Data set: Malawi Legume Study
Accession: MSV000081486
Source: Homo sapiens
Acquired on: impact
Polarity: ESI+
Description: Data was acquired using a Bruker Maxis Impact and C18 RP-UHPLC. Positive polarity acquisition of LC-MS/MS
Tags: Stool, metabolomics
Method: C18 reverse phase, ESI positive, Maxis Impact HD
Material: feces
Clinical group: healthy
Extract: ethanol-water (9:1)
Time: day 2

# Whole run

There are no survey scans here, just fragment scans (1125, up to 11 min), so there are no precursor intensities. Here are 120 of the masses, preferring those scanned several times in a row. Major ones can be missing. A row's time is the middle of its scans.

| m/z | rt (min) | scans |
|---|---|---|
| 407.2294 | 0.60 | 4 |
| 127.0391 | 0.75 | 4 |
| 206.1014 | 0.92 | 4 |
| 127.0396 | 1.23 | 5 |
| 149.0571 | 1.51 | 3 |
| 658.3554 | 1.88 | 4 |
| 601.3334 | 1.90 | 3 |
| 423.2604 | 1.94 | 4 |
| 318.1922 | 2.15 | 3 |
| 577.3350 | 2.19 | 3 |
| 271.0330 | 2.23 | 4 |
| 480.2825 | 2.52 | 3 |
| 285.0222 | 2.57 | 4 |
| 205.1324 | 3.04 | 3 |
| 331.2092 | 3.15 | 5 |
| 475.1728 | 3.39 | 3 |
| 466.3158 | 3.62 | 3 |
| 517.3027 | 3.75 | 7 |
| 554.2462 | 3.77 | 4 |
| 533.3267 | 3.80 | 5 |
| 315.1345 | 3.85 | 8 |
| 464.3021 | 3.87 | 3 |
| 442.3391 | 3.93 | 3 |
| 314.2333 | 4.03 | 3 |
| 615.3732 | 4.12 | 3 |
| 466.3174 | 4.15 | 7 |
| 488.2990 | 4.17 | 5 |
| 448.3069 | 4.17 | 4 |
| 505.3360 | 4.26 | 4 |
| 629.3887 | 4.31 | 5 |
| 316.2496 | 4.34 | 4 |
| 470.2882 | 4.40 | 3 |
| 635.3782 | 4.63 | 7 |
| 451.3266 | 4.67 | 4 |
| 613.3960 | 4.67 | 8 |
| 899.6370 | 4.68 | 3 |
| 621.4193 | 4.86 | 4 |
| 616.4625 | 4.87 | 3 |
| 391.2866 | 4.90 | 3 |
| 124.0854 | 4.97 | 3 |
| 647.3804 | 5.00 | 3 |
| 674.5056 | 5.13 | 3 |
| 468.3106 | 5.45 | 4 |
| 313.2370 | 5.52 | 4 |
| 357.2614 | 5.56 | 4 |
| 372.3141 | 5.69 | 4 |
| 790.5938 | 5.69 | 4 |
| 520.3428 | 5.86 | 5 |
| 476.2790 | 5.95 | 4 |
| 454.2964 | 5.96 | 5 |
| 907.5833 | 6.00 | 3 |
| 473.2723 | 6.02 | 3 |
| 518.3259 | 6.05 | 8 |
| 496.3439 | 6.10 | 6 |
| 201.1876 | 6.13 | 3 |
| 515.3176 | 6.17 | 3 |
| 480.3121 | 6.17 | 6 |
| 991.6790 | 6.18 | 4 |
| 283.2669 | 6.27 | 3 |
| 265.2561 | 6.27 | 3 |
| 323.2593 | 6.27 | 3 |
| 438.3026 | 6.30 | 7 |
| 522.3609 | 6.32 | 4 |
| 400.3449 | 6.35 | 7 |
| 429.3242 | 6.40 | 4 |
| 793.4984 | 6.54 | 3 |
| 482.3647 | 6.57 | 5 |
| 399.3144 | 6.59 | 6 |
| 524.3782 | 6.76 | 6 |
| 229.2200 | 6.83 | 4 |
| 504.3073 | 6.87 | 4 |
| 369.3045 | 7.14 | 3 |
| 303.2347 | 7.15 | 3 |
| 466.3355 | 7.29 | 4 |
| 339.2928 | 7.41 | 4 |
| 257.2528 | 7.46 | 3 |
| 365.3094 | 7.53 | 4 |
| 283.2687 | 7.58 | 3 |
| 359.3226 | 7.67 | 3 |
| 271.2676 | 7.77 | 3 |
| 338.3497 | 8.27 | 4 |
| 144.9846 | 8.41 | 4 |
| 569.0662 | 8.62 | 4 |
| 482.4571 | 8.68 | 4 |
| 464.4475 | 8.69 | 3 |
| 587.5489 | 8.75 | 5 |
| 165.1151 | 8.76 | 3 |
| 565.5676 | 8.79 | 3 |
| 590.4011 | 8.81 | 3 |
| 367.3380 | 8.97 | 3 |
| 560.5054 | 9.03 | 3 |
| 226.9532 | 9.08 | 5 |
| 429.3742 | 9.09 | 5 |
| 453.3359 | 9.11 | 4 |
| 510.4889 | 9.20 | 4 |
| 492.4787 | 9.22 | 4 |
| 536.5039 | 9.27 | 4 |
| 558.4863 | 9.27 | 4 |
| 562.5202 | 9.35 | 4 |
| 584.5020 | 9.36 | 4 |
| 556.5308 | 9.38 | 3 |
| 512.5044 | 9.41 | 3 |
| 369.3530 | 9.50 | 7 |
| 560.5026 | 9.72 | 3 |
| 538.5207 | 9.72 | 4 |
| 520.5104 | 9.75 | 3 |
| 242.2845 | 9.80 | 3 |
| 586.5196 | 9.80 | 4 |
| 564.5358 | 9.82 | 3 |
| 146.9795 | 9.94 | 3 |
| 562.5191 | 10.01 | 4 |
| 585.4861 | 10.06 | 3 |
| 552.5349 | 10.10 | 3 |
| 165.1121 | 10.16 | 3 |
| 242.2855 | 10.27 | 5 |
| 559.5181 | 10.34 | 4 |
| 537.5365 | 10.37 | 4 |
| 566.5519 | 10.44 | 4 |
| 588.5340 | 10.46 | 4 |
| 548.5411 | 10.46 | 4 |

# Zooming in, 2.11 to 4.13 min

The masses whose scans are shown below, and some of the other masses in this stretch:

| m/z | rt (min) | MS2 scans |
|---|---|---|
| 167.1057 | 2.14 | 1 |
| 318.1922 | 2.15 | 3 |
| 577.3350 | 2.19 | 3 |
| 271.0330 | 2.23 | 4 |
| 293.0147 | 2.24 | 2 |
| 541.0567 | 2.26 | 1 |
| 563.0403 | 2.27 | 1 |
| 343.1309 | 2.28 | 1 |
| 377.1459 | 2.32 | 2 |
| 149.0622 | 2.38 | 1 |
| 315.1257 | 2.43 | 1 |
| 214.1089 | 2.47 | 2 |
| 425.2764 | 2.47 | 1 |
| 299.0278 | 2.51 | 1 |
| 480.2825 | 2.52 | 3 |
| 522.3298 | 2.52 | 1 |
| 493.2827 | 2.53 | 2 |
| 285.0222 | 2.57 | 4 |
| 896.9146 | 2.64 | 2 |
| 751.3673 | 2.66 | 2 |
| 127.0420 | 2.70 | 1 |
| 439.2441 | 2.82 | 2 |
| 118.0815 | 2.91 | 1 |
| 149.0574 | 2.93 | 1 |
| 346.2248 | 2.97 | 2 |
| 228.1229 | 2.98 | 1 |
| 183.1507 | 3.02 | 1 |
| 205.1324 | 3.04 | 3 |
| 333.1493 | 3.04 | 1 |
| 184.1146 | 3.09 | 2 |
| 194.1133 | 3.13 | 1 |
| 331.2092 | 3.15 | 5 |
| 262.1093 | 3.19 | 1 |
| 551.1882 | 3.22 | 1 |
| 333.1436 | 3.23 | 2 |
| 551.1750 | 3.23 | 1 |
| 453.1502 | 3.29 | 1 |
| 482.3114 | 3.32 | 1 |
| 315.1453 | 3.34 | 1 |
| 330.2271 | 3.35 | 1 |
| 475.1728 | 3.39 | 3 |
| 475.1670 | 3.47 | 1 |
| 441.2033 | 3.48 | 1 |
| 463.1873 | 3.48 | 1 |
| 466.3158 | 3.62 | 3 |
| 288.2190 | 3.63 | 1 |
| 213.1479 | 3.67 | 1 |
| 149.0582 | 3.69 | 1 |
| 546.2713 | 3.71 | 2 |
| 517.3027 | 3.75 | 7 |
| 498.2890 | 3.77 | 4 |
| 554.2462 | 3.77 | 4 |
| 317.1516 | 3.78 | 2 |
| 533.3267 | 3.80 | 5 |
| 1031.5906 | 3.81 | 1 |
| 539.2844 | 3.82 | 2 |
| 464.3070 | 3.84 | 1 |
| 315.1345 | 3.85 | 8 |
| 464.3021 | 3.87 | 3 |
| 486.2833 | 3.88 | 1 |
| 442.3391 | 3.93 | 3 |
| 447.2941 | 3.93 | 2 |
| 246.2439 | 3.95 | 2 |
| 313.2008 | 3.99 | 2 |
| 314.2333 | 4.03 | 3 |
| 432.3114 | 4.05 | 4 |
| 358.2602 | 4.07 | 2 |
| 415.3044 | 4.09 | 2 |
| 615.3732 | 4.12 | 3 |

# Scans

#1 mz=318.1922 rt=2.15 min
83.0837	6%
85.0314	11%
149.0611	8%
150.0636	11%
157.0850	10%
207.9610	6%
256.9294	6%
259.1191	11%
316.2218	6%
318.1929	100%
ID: Composition C15H28NO6+; not identified further. This scan alone may not settle the call.

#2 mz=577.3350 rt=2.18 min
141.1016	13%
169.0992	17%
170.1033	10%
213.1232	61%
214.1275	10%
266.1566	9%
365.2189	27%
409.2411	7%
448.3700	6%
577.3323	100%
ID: Likely formula C28H44N6O7 ([M+H]+, ion C28H45N6O7+). This scan alone may not settle the call. Confidence 0.90.
Assigned peaks:
- 577.3323 = precursor
- 409.2411 = C15H33N6O7+ (loss of C13H12)
- 365.2189 = C18H29N4O4+
- 213.1232 = C10H17N2O3+
- 170.1033 = C6H12N5O+
- 141.1016 = C7H13N2O+
Possible structures for C28H44N6O7 [M+H]+ (probability):
- CC(N)C(=O)N1CCCC1C(=O)N1CCCC1C(=O)NC(C(=O)N1CCCC1C(=O)N1CCCC1C(=O)O)C(C)C (in silico): 0.17
- not listed: 0.83

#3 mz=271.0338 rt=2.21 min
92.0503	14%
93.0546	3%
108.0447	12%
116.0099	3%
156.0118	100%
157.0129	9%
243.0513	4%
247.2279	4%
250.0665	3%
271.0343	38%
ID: Tentative: sulfamethizole (C9H10N4O2S2, [M+H]+), Nc1ccc(S(=O)(=O)Nc2nnc(C)s2)cc1, or a close isomer.
Assigned peaks:
- 271.0343 = precursor
- 156.0118 = C6H6NO2S+ (loss of C3H5N3S)
- 108.0447 = C6H6NO+ (loss of C3H5N3OS2)
- 92.0503 = C6H6N+ (loss of C3H5N3O2S2)

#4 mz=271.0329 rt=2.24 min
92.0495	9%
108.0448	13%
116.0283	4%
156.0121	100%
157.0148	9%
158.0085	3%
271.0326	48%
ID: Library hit: sulfamethizole; C9H10N4O2S2; [M+H]+; Cc1nnc(NS(=O)(=O)c2ccc(N)cc2)s1.
Assigned peaks:
- 271.0326 = precursor
- 158.0085 = C6H8NS2+ (loss of C3H3N3O2)
- 156.0121 = C6H6NO2S+ (*S(=O)(=O)c1ccc(N)cc1)
- 116.0283 = C3H6N3S+ (loss of C6H5NO2S)
- 108.0448 = C6H6NO+ (loss of C3H5N3OS2)
- 92.0495 = C6H6N+ (*c1ccc(N)cc1)

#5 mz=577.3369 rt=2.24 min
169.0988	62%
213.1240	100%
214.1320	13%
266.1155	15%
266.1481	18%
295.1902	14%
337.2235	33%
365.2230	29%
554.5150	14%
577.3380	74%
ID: Likely formula C28H44N6O7 ([M+H]+, ion C28H45N6O7+). Confidence 0.88. Class: Polypeptides. This scan alone may not settle the call.
Assigned peaks:
- 577.3380 = precursor
- 365.2230 = C23H29N2O2+
- 213.1240 = C10H17N2O3+
Possible structures for C28H44N6O7 [M+H]+ (probability):
- CC(N)C(=O)N1CCCC1C(=O)N1CCCC1C(=O)NC(C(=O)N1CCCC1C(=O)N1CCCC1C(=O)O)C(C)C (in silico): 0.15
- not listed: 0.85

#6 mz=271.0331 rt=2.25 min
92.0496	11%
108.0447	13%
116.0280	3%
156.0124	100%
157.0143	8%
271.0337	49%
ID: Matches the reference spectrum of sulfamethizole. Formula C9H10N4O2S2, ion [M+H]+, structure Cc1nnc(NS(=O)(=O)c2ccc(N)cc2)s1. Regioisomers cannot be ruled out by MS2.
Assigned peaks:
- 271.0337 = precursor
- 156.0124 = C6H6NO2S+ (*S(=O)(=O)c1ccc(N)cc1)
- 116.0280 = C3H6N3S+ (loss of C6H5NO2S)
- 108.0447 = C6H6NO+ (loss of C3H5N3OS2)
- 92.0496 = C6H6N+ (*c1ccc(N)cc1)

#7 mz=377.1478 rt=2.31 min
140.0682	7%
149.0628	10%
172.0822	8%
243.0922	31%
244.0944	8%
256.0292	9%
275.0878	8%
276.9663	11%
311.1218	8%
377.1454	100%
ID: Ion formula probably C17H21N4O6+.

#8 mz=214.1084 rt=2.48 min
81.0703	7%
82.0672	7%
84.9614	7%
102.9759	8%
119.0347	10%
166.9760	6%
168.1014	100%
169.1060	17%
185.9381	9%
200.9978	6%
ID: Likely formula C10H15NO4 ([M+H]+, ion C10H16NO4+). Confidence 0.83.
Assigned peaks:
- 168.1014 = C9H14NO2+ (loss of CH2O2)
- 119.0347 = C4H7O4+ (loss of C6H9N)
- 81.0703 = C6H9+ (loss of C4H7NO4)
Possible structures for C10H15NO4 [M+H]+ (probability):
- kainic acid, C=C(C)C1CNC(C(=O)O)C1CC(=O)O: 0.17
- not listed: 0.83

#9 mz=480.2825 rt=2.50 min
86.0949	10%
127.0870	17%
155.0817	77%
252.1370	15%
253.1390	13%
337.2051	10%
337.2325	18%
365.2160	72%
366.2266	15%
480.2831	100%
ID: Ion formula probably C23H38N5O6+. Confidence 0.54.
Assigned peaks:
- 480.2831 = precursor
- 365.2160 = C18H29N4O4+ (loss of C5H9NO2)
- 337.2325 = C15H33N2O6+ (loss of C8H5N3)
- 337.2051 = C20H25N4O+
- 253.1390 = C9H21N2O6+
- 155.0817 = C7H11N2O2+
- 127.0870 = C6H11N2O+
Possible structures for C23H37N5O6 [M+H]+ (probability):
- CCC(C)C(NC(=O)C1CCCN1C(=O)CNC(=O)C1CCCN1)C(=O)N1CCCC1C(=O)O: 0.16
- not listed: 0.84

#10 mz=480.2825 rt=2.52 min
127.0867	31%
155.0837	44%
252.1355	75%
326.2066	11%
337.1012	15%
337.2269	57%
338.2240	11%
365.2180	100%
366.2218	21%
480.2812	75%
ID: Ion formula probably C23H38N5O6+. Confidence 0.78.
Assigned peaks:
- 480.2812 = precursor
- 365.2180 = C18H29N4O4+ (loss of C5H9NO2)
- 338.2240 = C21H28N3O+
- 337.2269 = C22H29N2O+
- 326.2066 = C16H28N3O4+ (loss of C7H10N2O2)
- 252.1355 = C12H18N3O3+
- 127.0867 = C6H11N2O+
Possible structures for C23H37N5O6 [M+H]+ (probability):
- CCC(C)C(NC(=O)C1CCCN1C(=O)CNC(=O)C1CCCN1)C(=O)N1CCCC1C(=O)O: 0.16
- not listed: 0.84

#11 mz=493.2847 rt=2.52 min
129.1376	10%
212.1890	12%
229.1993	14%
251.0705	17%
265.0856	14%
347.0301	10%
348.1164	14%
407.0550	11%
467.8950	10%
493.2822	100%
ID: Ion formula probably C28H37N4O4+. This scan alone may not settle the call.

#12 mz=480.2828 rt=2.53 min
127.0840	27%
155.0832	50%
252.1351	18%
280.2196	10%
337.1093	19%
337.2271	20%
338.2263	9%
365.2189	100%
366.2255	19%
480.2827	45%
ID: Ion formula probably C23H38N5O6+. This scan alone may not settle the call. Confidence 0.77.
Assigned peaks:
- 480.2827 = precursor
- 366.2255 = C20H32NO5+ (loss of C3H6N4O)
- 365.2189 = C18H29N4O4+ (loss of C5H9NO2)
- 338.2263 = C14H32N3O6+ (loss of C9H6N2)
- 337.2271 = C22H29N2O+
- 252.1351 = C12H18N3O3+
Possible structures for C23H37N5O6 [M+H]+ (probability):
- CCC(C)C(NC(=O)C1CCCN1C(=O)CNC(=O)C1CCCN1)C(=O)N1CCCC1C(=O)O: 0.11
- not listed: 0.89

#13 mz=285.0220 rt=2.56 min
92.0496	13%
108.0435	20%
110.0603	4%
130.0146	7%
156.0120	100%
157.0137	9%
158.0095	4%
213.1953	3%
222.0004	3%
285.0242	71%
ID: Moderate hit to Sulfachloropyridazine, Nc1ccc(S(=O)(=O)Nc2ccc(Cl)nn2)cc1; C10H9ClN4O2S as [M+H]+. The formula is firmer than the structure. Could also be Sulfaclozine (Nc1ccc(S(=O)(=O)Nc2cncc(Cl)n2)cc1).
Assigned peaks:
- 285.0242 = precursor
- 156.0120 = C6H6NO2S+ (loss of C4H4ClN3)
- 110.0603 = C6H8NO+ (loss of C4H2ClN3OS)
- 108.0435 = C6H6NO+ (loss of C4H4ClN3OS)
- 92.0496 = C6H6N+ (loss of C4H4ClN3O2S)

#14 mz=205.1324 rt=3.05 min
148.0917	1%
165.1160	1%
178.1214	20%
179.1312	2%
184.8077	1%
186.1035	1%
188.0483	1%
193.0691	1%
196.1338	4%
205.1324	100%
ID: Composition C10H18N2NaO+; not identified further. Confidence 0.94.
Assigned peaks:
- 205.1324 = precursor
- 178.1214 = C9H17NNaO+ (loss of HCN)

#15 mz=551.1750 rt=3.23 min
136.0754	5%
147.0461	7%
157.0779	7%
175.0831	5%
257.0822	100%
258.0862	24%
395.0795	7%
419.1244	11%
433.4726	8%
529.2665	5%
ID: Likely formula C26H30O13 ([M+H]+, ion C26H31O13+). Confidence 0.80.
Assigned peaks:
- 395.0795 = C14H19O13+ (loss of C12H12)
- 257.0822 = C15H13O4+

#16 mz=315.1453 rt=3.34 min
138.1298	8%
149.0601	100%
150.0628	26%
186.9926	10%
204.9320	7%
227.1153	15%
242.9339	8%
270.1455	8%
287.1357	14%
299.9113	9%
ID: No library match. Candidate ion formulas, none certain: C16H19N4O3+ 0.12.

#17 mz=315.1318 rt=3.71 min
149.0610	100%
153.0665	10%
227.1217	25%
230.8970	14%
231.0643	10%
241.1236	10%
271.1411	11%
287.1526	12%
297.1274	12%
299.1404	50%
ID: Ion formula probably C17H19N2O4+. This scan alone may not settle the call.

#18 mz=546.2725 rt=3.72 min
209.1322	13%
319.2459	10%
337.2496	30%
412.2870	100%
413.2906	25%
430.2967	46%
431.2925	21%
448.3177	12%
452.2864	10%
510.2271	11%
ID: Likely formula C26H43NO9S ([M+H]+, ion C26H44NO9S+). Confidence 0.80.
Assigned peaks:
- 430.2967 = C23H44NO4S+ (loss of C3O5)
- 412.2870 = C23H42NO3S+ (loss of C3H2O6)
- 209.1322 = C16H17+
Possible structures for C26H43NO9S [M+H]+ (probability):
- CC(CCC(=O)NCC(=O)O)C1CCC2C3C(O)CC4CC(OS(=O)(=O)O)CCC4(C)C3CC(O)C12C: 0.34
- CC(CCC(=O)NCC(=O)O)C1CCC2C3C(OS(=O)(=O)O)CC4CC(O)CCC4(C)C3CC(O)C12C: 0.16
- Cholane glycine derivative, CC(CCC(=O)NCC(=O)O)C1CCC2C3C(O)CC4CC(O)CCC4(C)C3CC(OS(=O)(=O)O)C12C: 0.04
- not listed: 0.46

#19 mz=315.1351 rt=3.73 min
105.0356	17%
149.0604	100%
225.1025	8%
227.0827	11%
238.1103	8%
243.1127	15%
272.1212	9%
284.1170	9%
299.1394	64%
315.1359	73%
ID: Likely formula C17H18N2O4 ([M+H]+, ion C17H19N2O4+). This scan alone may not settle the call. Confidence 0.80.
Assigned peaks:
- 315.1359 = precursor
- 243.1127 = C14H15N2O2+ (loss of C3H4O2)
- 227.0827 = C13H11N2O2+ (loss of C4H8O2)
- 225.1025 = C14H13N2O+ (loss of C3H6O3)
- 149.0604 = C9H9O2+ (loss of C8H10N2O2)

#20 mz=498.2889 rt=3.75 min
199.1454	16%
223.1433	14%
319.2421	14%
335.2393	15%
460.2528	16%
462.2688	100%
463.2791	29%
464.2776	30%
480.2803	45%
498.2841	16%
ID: Taurocholic acid, CC(CCC(=O)NCCS(=O)(=O)O)C1CCC2C3C(O)CC4CC(O)CCC4(C)C3CC(O)C12C or a close isomer (C26H45NO7S, [M+H-H2O]+). Confidence 0.92.
Assigned peaks:
- 498.2841 = precursor
- 480.2803 = C26H42NO5S+ (loss of H2O)
- 462.2688 = C26H40NO4S+ (loss of 2 H2O)
- 319.2421 = C24H31+
Possible structures (probability):
- Taurocholic acid, CC(CCC(=O)NCCS(=O)(=O)O)C1CCC2C3C(O)CC4CC(O)CCC4(C)C3CC(O)C12C as [M+H-H2O]+: 0.48
- CC(CCC(=O)NCCS(=O)(=O)O)C1CCC2C3(O)CCC4CC(O)CCC4(C)C3CC(O)C12C as [M+H-H2O]+: 0.04
- CC(CCC(=O)NCCS(=O)(=O)O)C1CC=C2C3CCC4CC(O)CCC4(C)C3CC(O)C21C as [M+H]+ (in silico): 0.04
- not listed: 0.44

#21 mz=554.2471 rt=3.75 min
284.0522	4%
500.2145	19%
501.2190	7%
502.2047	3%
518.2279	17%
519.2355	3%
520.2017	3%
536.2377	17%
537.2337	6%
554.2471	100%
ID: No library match. Candidate ion formulas, none certain: C27H37N3NaO8+ 0.40. Neutral losses: H2O to 536.2377, 2 H2O to 518.2279, 3 H2O to 500.2145.

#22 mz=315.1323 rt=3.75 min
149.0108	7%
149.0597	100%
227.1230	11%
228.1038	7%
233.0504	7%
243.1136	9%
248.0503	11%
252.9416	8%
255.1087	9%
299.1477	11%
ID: Likely formula C17H18N2O4 ([M+H]+, ion C17H19N2O4+). This scan alone may not settle the call. Confidence 0.76.
Assigned peaks:
- 243.1136 = C14H15N2O2+ (loss of C3H4O2)
- 228.1038 = C14H14NO2+ (loss of C3H5NO2)
- 149.0597 = C9H9O2+ (loss of C8H10N2O2)

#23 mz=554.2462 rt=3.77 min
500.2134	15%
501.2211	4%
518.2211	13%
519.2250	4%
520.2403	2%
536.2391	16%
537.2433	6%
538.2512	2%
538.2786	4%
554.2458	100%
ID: Level 4: C26H32FN9O2S | [M+H]+.
Assigned peaks:
- 554.2458 = precursor
- 536.2391 = C26H31FN9OS+ (loss of H2O)

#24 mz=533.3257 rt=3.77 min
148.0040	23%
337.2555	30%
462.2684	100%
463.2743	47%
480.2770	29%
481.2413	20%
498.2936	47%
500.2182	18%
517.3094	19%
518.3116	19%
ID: Comes out with scan 20, and together they fit one molecule, C26H45NO7S, as [M+H-H2O]+ there and [M+NH4]+ here. [M+NH4]+ of C26H45NO7S; probably Taurocholic acid, CC(CCC(=O)NCCS(=O)(=O)O)C1CCC2C3C(O)CC4CC(O)CCC4(C)C3CC(O)C12C or a near isomer. Confidence 0.79.
Assigned peaks:
- 480.2770 = C26H42NO5S+ (loss of 2 H2O + NH3)
- 462.2684 = C26H40NO4S+
Possible structures for C26H45NO7S [M+NH4]+ (probability):
- Taurocholic acid, CC(CCC(=O)NCCS(=O)(=O)O)C1CCC2C3C(O)CC4CC(O)CCC4(C)C3CC(O)C12C: 0.41
- CC(CCC(=O)NCCS(=O)(=O)O)C1CCC2C3(O)CCC4CC(O)CCC4(C)C3CC(O)C12C: 0.09
- CC(CCC(=O)NCCS(=O)(=O)O)C1CCC2C3C(O)CC4CC(O)CCC4(C)C3(O)CCC12C: 0.05
- CC1CC(O)CC2CC(O)C3C(CC(O)C4(C)C(C(C)CCC(=O)NCCS(=O)(=O)O)CCC34)C12: 0.05
- CC(CCC(=O)NCCS(=O)(=O)O)C1C(O)CC2C3C(O)CC4CC(O)CCC4(C)C3CCC21C: 0.04
- not listed: 0.36

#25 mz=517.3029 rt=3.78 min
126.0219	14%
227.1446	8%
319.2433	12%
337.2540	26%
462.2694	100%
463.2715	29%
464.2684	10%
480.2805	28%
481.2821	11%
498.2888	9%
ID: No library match. Candidate ion formulas, none certain: C25H46N2O7P+ 0.29; C32H41N2O4+ 0.20.

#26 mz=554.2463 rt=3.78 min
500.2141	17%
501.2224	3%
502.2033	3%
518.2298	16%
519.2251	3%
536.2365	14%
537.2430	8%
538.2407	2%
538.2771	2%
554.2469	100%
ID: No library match. Formula: undetermined. Neutral losses: H2O to 536.2365, 3 H2O to 500.2141.

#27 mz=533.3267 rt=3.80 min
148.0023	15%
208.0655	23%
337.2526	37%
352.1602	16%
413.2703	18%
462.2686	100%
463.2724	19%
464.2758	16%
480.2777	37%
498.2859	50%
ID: Comes out with scan 20, and together they fit one molecule, C26H45NO7S, as [M+H-H2O]+ there and [M+NH4]+ here. [M+NH4]+ of C26H45NO7S; probably Taurocholic acid, CC(CCC(=O)NCCS(=O)(=O)O)C1CCC2C3C(O)CC4CC(O)CCC4(C)C3CC(O)C12C or a near isomer. Confidence 0.78.
Assigned peaks:
- 498.2859 = C26H44NO6S+ (loss of H2O + NH3)
- 480.2777 = C26H42NO5S+ (loss of 2 H2O + NH3)
- 462.2686 = C26H40NO4S+
- 208.0655 = C7H14NO4S+
Possible structures for C26H45NO7S [M+NH4]+ (probability):
- Taurocholic acid, CC(CCC(=O)NCCS(=O)(=O)O)C1CCC2C3C(O)CC4CC(O)CCC4(C)C3CC(O)C12C: 0.41
- CC(CCC(=O)NCCS(=O)(=O)O)C1CCC2C3(O)CCC4CC(O)CCC4(C)C3CC(O)C12C: 0.09
- CC(CCC(=O)NCCS(=O)(=O)O)C1CCC2C3C(O)CC4CC(O)CCC4(C)C3(O)CCC12C: 0.05
- CC1CC(O)CC2CC(O)C3C(CC(O)C4(C)C(C(C)CCC(=O)NCCS(=O)(=O)O)CCC34)C12: 0.05
- CC(CCC(=O)NCCS(=O)(=O)O)C1C(O)CC2C3C(O)CC4CC(O)CCC4(C)C3CCC21C: 0.04
- not listed: 0.36

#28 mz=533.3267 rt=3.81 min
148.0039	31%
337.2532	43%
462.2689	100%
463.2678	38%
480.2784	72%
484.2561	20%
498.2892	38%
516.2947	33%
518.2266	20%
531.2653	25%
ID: Elutes with scan 20, and together they fit one molecule, C26H45NO7S, as [M+H-H2O]+ there and [M+NH4]+ here. [M+NH4]+ of C26H45NO7S; probably Taurocholic acid, CC(CCC(=O)NCCS(=O)(=O)O)C1CCC2C3C(O)CC4CC(O)CCC4(C)C3CC(O)C12C or a near isomer. Confidence 0.79.
Assigned peaks:
- 498.2892 = C26H44NO6S+ (loss of H2O + NH3)
- 480.2784 = C26H42NO5S+ (loss of 2 H2O + NH3)
- 462.2689 = C26H40NO4S+
Possible structures for C26H45NO7S [M+NH4]+ (probability):
- Taurocholic acid, CC(CCC(=O)NCCS(=O)(=O)O)C1CCC2C3C(O)CC4CC(O)CCC4(C)C3CC(O)C12C: 0.41
- CC(CCC(=O)NCCS(=O)(=O)O)C1CCC2C3(O)CCC4CC(O)CCC4(C)C3CC(O)C12C: 0.09
- CC(CCC(=O)NCCS(=O)(=O)O)C1CCC2C3C(O)CC4CC(O)CCC4(C)C3(O)CCC12C: 0.05
- CC1CC(O)CC2CC(O)C3C(CC(O)C4(C)C(C(C)CCC(=O)NCCS(=O)(=O)O)CCC34)C12: 0.05
- CC(CCC(=O)NCCS(=O)(=O)O)C1C(O)CC2C3C(O)CC4CC(O)CCC4(C)C3CCC21C: 0.04
- not listed: 0.36

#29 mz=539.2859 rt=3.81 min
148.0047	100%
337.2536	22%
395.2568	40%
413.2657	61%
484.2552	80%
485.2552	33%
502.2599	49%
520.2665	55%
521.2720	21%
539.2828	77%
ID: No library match. Formula: undetermined. Neutral losses: 3 H2O to 485.2552.

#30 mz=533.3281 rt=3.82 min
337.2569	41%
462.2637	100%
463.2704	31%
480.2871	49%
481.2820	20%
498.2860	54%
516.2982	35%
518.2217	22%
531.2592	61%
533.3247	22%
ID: Appears at about the same time as scan 20, and the two masses fit one molecule, C26H45NO7S, as [M+H-H2O]+ there and [M+NH4]+ here. Tentatively Taurocholic acid, CC(CCC(=O)NCCS(=O)(=O)O)C1CCC2C3C(O)CC4CC(O)CCC4(C)C3CC(O)C12C or a related isomer (C26H45NO7S, [M+NH4]+). Confidence 0.54. Class: Steroids and steroid derivatives. This scan alone may not settle the call.
Assigned peaks:
- 533.3247 = precursor
- 516.2982 = C26H46NO7S+ (loss of NH3)
- 498.2860 = C26H44NO6S+ (loss of H2O + NH3)
- 463.2704 = C23H43O7S+ (loss of C3H6N2)

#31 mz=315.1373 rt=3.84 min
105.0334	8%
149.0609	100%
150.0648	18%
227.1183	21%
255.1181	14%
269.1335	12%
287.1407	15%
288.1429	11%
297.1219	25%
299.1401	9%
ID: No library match. Candidate ion formulas, none certain: C14H23N2O4S+ 0.39. Neutral losses: CO to 287.1407, CH2O2 to 269.1335.

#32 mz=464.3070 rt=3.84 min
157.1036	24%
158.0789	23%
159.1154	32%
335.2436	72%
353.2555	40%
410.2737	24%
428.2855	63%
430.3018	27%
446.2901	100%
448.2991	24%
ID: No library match. Formula: undetermined. Neutral losses: 2 H2O to 428.2855, 3 H2O to 410.2737.

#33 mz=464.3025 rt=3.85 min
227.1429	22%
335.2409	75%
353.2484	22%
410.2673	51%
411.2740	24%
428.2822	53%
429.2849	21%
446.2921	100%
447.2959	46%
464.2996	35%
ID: Likely formula C26H41NO6 ([M+H]+, ion C26H42NO6+). Confidence 0.95.
Assigned peaks:
- 464.2996 = precursor
- 446.2921 = C26H40NO5+ (loss of H2O)
- 428.2822 = C26H38NO4+ (loss of 2 H2O)
- 411.2740 = C23H39O6+ (loss of C3H3N)
- 410.2673 = C26H36NO3+ (loss of 3 H2O)
- 353.2484 = C24H33O2+
- 335.2409 = C17H35O6+ (loss of C9H7N)
- 227.1429 = C16H19O+
Possible structures for C26H41NO6 [M+H]+ (probability):
- 7-oxo-glycodeoxycholate, CC(CCC(=O)NCC(=O)O)C1CCC2C3C(=O)CC4CC(O)CCC4(C)C3CC(O)C12C: 0.44
- not listed: 0.56

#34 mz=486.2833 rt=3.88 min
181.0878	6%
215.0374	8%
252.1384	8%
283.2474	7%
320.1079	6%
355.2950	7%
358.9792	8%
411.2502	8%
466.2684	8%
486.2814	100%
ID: Elutes with scan 33, and together they fit one molecule, C26H41NO6, as [M+H]+ there and [M+Na]+ here. The ion is then C26H41NNaO6+.

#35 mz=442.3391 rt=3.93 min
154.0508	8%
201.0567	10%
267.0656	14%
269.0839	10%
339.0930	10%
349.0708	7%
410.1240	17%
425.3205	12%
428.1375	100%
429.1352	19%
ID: Ion formula probably C21H48NO8+. This scan alone may not settle the call. Much of the strong signal is not assigned to this ion.

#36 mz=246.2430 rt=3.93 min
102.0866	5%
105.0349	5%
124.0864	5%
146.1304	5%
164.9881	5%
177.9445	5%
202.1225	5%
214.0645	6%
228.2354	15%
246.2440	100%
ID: Ion formula probably C14H32NO2+.

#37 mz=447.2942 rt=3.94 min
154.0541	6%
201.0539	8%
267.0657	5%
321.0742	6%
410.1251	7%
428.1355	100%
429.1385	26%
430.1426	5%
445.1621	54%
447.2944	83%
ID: Ion formula probably C21H44NaO8+. This ion alone may not settle the call. Much of the strong signal is not assigned to this ion.

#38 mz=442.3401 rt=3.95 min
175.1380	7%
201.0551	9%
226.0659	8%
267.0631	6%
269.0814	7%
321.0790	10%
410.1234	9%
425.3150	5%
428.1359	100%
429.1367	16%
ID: Ion formula probably C21H48NO8+. This scan alone may not settle the call. Much of the strong signal is not assigned to this ion.

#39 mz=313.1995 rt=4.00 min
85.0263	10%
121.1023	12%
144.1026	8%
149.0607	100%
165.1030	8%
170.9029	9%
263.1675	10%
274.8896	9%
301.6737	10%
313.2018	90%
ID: Ion formula probably C17H29O5+. This scan alone may not settle the call. Confidence 0.84.
Assigned peaks:
- 313.2018 = precursor
- 149.0607 = C9H9O2+
- 121.1023 = C9H13+ (loss of C8H16O5)
Possible structures for C17H28O5 [M+H]+ (probability):
- Arteether, CCOC1OC2OC3(C)CCC4C(C)CCC(C1C)C24OO3: 0.18
- 7-O-methylkoninginin D, CCCCCCC(O)C1CC(OC)C2=C(O1)C(O)CCC2=O: 0.03
- not listed: 0.79

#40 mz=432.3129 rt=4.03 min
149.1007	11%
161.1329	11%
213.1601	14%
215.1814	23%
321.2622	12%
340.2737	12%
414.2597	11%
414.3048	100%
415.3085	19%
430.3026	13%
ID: Composition C26H42NO4+; not identified further.

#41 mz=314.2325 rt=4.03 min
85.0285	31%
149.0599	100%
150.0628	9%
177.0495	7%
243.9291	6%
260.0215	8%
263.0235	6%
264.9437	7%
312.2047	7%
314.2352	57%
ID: Ion formula probably C17H32NO4+. Confidence 0.54.
Assigned peaks:
- 314.2352 = precursor
- 149.0599 = C9H9O2+
- 85.0285 = C4H5O2+

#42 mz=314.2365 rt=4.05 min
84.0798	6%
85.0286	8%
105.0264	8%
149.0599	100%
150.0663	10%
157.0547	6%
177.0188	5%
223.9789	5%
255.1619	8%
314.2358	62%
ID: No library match. Formula: undetermined. Fragments with one fitting formula: 85.0286 C4H5O2+, 84.0798 C5H10N+.

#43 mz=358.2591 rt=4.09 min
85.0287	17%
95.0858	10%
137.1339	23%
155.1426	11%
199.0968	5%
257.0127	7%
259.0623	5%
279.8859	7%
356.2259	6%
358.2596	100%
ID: Ion formula probably C19H36NO5+.

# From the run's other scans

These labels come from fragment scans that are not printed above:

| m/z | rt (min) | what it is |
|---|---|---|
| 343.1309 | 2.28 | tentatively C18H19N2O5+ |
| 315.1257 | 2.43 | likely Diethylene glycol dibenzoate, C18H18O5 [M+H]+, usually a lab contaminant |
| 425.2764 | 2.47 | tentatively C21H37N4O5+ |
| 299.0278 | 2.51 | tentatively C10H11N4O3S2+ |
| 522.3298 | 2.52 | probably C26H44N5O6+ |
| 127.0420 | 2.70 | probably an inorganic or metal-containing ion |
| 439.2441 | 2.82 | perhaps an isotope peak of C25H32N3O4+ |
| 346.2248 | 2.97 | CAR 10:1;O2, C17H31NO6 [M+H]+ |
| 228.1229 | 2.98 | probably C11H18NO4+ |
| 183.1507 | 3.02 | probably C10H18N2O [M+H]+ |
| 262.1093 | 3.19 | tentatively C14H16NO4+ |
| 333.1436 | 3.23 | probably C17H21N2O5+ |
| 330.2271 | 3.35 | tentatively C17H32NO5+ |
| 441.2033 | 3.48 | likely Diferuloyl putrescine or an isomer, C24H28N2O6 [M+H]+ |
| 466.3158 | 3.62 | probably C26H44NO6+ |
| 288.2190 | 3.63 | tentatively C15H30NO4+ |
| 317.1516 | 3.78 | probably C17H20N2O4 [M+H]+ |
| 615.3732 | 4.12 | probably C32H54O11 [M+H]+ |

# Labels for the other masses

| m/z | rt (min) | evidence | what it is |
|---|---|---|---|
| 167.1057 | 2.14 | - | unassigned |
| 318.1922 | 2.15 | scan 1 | probably C15H28NO6+ |
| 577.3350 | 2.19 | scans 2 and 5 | probably C28H44N6O7 [M+H]+ |
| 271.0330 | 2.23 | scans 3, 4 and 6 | putatively sulfamethizole, C9H10N4O2S2 [M+H]+, often an added standard |
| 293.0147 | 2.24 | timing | probably [M+Na]+ of the molecule that gives 271.0330 (putatively sulfamethizole), often an added standard |
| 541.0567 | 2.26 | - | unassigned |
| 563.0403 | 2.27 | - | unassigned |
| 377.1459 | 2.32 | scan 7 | tentatively C17H21N4O6+ |
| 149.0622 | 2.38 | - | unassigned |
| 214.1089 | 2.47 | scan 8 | probably C10H15NO4 [M+H]+ |
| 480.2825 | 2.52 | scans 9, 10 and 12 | tentatively C23H38N5O6+ |
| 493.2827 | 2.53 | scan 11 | tentatively C28H37N4O4+ |
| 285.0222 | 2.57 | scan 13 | tentatively Sulfachloropyridazine or an isomer, C10H9ClN4O2S [M+H]+, often an added standard |
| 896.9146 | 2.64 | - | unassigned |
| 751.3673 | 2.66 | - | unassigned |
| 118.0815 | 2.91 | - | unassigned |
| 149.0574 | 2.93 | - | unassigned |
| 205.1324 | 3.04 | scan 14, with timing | probably [M+Na]+ of the molecule that gives 183.1507 (C10H18N2O) |
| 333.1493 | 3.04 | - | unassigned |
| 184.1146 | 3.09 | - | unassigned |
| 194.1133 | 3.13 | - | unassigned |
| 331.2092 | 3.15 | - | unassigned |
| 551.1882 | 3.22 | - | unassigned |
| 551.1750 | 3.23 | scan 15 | probably C26H30O13 [M+H]+ |
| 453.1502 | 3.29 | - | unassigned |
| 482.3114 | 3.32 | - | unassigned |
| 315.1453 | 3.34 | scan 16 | unassigned |
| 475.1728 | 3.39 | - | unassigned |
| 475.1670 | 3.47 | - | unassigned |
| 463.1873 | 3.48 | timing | probably [M+Na]+ of the molecule that gives 441.2033 (likely Diferuloyl putrescine or an isomer) |
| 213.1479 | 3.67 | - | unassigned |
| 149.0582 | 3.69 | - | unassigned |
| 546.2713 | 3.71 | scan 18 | probably C26H43NO9S [M+H]+ |
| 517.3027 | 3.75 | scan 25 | unassigned |
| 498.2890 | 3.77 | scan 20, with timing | probably [M+H-H2O]+ of the molecule that gives 533.3267 (likely Taurocholic acid or an isomer) |
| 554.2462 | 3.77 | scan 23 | probably C26H32FN9O2S [M+H]+ |
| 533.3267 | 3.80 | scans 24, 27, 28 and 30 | likely Taurocholic acid or an isomer, C26H45NO7S [M+NH4]+ |
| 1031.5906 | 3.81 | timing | probably [2M+H]+ of the molecule that gives 533.3267 (likely Taurocholic acid or an isomer) |
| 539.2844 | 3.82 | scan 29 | unassigned |
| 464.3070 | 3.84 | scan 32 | unassigned |
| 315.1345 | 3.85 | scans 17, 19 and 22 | probably C17H18N2O4 [M+H]+ |
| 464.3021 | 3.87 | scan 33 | probably C26H41NO6 [M+H]+ |
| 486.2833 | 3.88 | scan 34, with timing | probably [M+Na]+ of the molecule that gives 464.3021 (C26H41NO6) |
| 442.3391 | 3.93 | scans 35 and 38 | tentatively C21H48NO8+ (the spectrum may be mixed) |
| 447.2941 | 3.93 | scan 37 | tentatively C21H44NaO8+ (the spectrum may be mixed) |
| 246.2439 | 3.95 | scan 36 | tentatively C14H32NO2+ |
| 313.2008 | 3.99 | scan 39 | tentatively C17H29O5+ |
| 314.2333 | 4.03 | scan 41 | tentatively C17H32NO4+ |
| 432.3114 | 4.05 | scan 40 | probably C26H42NO4+ |
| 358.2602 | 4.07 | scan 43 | tentatively C19H36NO5+ |
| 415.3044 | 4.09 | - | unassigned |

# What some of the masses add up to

- At 2.23 min, 2 masses probably come from one molecule, putatively sulfamethizole (C9H10N4O2S2), often an added standard: 271.0330 [M+H]+ and 293.0147 [M+Na]+.
- At 3.02 min, 2 masses probably come from one molecule, C10H18N2O: 183.1507 [M+H]+ and 205.1324 [M+Na]+.
- At 3.48 min, 2 masses probably come from one molecule, likely Diferuloyl putrescine or an isomer (C24H28N2O6): 441.2033 [M+H]+ and 463.1873 [M+Na]+.
- At 3.80 min, 3 masses probably come from one molecule, likely Taurocholic acid or an isomer (C26H45NO7S): 533.3267 [M+NH4]+, 498.2890 [M+H-H2O]+ and 1031.5906 [2M+H]+.
- At 3.87 min, 2 masses probably come from one molecule, C26H41NO6: 464.3021 [M+H]+ and 486.2833 [M+Na]+.